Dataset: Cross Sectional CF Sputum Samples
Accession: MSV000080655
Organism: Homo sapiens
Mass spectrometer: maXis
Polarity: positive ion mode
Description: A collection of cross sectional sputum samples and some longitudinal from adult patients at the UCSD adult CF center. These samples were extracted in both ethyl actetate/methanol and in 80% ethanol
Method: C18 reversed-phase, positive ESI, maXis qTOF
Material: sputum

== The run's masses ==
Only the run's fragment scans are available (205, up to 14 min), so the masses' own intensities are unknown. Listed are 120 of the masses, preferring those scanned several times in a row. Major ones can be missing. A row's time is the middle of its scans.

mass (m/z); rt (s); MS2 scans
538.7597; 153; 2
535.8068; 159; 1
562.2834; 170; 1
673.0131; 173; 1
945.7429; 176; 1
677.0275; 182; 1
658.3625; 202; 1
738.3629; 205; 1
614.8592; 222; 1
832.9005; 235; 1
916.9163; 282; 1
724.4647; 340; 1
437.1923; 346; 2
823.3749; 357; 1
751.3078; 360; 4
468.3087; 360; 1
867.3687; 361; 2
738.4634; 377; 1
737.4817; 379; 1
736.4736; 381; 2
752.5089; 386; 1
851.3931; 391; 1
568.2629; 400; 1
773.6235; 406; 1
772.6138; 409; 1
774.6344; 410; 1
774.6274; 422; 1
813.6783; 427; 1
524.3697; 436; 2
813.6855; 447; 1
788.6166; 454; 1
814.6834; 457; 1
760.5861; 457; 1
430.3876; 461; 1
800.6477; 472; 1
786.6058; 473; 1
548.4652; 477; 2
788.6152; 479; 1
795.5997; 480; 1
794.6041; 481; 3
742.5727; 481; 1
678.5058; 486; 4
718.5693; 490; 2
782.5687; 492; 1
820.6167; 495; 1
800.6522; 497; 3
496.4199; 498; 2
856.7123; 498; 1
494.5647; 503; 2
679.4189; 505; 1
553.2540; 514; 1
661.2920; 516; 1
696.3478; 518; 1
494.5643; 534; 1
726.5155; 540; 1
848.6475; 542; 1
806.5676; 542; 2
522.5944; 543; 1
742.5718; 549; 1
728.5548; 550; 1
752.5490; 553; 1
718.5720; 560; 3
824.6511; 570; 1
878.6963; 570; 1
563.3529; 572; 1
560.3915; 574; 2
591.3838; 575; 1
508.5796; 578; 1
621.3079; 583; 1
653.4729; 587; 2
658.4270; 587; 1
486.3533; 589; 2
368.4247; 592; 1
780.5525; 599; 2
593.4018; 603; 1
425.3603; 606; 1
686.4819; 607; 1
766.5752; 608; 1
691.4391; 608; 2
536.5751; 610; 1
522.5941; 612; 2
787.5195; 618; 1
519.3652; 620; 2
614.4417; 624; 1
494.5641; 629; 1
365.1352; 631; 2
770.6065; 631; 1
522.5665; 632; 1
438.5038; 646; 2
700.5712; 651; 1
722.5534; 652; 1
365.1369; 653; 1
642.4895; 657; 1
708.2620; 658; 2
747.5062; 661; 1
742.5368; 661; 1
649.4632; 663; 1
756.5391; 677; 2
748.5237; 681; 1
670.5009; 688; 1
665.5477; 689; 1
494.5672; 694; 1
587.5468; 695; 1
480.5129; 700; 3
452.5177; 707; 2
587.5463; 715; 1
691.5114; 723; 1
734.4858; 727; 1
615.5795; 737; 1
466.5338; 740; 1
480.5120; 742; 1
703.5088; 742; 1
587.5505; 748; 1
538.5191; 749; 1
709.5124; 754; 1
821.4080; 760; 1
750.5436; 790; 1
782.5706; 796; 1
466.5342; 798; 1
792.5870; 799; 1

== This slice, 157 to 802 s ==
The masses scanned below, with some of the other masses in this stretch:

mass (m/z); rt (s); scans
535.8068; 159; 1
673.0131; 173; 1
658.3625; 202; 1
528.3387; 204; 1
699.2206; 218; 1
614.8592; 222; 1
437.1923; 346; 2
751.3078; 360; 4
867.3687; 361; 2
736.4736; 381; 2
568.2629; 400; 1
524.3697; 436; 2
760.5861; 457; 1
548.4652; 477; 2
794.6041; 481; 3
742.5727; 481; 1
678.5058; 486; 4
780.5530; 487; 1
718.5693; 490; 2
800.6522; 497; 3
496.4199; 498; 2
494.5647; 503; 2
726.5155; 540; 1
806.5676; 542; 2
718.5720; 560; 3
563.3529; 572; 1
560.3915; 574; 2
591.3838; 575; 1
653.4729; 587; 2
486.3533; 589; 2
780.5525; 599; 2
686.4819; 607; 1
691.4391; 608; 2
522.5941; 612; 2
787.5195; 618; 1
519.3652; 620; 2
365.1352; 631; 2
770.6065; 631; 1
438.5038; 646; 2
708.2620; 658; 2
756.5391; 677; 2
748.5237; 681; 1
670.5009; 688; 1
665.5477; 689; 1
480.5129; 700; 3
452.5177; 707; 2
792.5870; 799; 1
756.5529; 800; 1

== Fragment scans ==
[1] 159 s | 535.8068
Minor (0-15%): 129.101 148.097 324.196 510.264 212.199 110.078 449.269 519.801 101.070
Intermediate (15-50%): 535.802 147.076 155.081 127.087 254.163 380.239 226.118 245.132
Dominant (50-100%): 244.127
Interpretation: Small ions: 148.097 C6H14NO3+, 147.076 C5H11N2O3+, 127.087 C6H11N2O+, 101.070 C4H9N2O+.

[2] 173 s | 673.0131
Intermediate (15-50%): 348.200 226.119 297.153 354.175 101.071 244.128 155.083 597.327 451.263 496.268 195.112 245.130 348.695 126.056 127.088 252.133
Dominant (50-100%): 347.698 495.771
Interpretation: Small ions: 101.071 C4H9N2O+.

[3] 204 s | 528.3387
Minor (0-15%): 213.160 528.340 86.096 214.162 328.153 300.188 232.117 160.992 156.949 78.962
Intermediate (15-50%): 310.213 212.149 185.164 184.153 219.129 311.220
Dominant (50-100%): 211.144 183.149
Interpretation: Tentative composition C25H46N5O7+.
Annotated peaks:
- m/z 86.096 C5H12N+
- m/z 183.149 C10H19N2O+
- m/z 185.164 C10H21N2O+
- m/z 211.144 C11H19N2O2+
- m/z 213.160 C11H21N2O2+
- m/z 300.188 C9H26N5O6+
- m/z 310.213 C16H28N3O3+
- m/z 528.340 precursor

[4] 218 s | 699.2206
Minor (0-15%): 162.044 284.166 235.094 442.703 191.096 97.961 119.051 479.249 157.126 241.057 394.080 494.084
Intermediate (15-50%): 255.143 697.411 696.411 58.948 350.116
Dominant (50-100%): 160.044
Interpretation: Tentative composition C32H39N6O8S2+. Another ion of the same compound would help confirm this.
Annotated peaks:
- m/z 160.044 C6H10NO2S+
- m/z 191.096 C6H15N4OS+
- m/z 494.084 C24H20N3O5S2+

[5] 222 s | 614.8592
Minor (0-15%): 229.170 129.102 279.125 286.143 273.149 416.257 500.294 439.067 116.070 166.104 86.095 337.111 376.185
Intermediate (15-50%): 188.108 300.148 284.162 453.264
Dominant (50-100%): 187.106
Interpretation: Small ions: 116.070 C5H10NO2+, 86.095 C5H12N+.

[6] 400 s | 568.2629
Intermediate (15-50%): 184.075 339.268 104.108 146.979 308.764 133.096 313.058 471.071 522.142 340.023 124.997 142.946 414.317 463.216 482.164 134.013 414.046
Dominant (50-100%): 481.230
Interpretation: Small ions: 133.096 C5H13N2O2+.

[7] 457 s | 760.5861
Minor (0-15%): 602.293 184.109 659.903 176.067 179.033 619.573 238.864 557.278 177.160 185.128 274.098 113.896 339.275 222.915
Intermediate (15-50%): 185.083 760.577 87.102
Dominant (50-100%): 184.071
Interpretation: Tentative composition C42H83NO8P+.

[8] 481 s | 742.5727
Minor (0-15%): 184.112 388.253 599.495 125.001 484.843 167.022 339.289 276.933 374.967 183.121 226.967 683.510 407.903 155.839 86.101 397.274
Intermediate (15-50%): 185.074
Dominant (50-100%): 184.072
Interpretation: Level 3: PC O-34:3 | C42H80NO7P | [M+H]+.
Annotated peaks:
- m/z 125.001 C2H6O4P+
- m/z 167.022 C7H5NO4+•
- m/z 184.112 C13H14N+
- m/z 339.289 C21H39O3+

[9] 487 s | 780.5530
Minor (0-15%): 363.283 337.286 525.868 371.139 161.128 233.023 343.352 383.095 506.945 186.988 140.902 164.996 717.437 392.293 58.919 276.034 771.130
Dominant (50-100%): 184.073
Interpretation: Lipid: PC 36:5 (C44H78NO8P, [M+H]+).
Annotated peaks:
- m/z 337.286 C18H42O3P+
- m/z 371.139 C21H24O4P+

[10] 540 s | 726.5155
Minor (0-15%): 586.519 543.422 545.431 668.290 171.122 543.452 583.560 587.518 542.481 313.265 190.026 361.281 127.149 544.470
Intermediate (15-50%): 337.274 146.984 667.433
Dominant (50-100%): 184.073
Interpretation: Small ions: 127.149 C9H19+.

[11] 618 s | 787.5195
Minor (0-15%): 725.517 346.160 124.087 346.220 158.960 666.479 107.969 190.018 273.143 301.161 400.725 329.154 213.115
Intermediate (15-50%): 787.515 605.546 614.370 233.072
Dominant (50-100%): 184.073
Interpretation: Unassigned.

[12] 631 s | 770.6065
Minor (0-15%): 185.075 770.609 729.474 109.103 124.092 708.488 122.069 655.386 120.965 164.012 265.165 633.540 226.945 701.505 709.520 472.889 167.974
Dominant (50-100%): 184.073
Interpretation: Lipid: PC O-36:3 (C44H84NO7P, [M+H]+).

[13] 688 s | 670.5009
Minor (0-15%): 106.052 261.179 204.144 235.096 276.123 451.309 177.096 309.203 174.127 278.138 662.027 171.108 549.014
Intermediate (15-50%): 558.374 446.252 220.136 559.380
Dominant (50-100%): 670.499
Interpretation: Small ions: 174.127 C12H16N+.

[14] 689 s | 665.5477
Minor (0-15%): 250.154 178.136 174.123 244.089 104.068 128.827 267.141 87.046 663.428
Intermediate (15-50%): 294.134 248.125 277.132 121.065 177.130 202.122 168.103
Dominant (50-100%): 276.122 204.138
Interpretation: No confident match or formula.

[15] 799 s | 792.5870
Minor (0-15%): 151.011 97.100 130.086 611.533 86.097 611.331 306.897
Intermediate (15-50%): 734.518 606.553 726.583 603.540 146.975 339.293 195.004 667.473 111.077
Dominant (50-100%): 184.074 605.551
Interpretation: Level 3: PC O-38:6 | C46H82NO7P | [M+H]+.
Annotated peaks:
- m/z 86.097 C5H12N+
- m/z 97.100 C7H13+
- m/z 130.086 C6H12NO2+
- m/z 195.004 C5H8O6P+
- m/z 339.293 C24H37N+•
- m/z 605.551 C39H73O4+
- m/z 667.473 C38H68O7P+
- m/z 726.583 C42H81NO6P+ (C4H2O lost)

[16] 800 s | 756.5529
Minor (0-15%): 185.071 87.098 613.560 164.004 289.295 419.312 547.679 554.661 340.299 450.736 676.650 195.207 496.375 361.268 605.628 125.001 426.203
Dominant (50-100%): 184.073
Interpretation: Level 3: PC 34:3 | C42H78NO8P | [M+H]+.
Annotated peaks:
- m/z 340.299 C24H38N+
- m/z 496.375 C25H55NO6P+

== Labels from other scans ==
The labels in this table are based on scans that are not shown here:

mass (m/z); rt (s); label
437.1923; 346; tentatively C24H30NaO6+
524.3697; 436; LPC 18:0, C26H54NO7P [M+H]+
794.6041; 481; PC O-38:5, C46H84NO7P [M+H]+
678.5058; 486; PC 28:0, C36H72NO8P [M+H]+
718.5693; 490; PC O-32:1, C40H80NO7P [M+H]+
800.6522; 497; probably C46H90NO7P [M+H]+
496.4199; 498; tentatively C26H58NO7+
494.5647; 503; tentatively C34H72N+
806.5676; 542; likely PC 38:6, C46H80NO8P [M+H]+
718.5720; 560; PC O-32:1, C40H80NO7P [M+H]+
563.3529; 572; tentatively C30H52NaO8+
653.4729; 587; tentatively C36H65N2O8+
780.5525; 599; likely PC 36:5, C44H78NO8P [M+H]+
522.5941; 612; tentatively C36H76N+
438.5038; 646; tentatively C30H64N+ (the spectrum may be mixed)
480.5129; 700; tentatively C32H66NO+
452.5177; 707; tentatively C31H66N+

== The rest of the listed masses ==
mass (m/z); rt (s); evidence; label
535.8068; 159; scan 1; unknown
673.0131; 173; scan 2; unknown
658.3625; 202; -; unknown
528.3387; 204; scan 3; tentatively C25H46N5O7+
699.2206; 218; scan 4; tentatively C32H39N6O8S2+
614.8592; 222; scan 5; unknown
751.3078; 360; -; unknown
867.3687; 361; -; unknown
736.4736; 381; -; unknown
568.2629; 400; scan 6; unknown
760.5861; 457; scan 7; tentatively C42H83NO8P+
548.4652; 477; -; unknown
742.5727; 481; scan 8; PC O-34:3, C42H80NO7P [M+H]+
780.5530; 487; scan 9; PC 36:5, C44H78NO8P [M+H]+
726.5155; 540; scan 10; unknown
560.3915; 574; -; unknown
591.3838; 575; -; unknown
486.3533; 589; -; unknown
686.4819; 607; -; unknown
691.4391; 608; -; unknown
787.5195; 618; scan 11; unknown
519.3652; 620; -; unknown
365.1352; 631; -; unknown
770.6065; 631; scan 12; PC O-36:3, C44H84NO7P [M+H]+
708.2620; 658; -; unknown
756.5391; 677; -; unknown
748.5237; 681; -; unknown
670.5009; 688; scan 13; unknown
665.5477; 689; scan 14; unknown
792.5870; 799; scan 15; PC O-38:6, C46H82NO7P [M+H]+
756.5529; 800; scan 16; PC 34:3, C42H78NO8P [M+H]+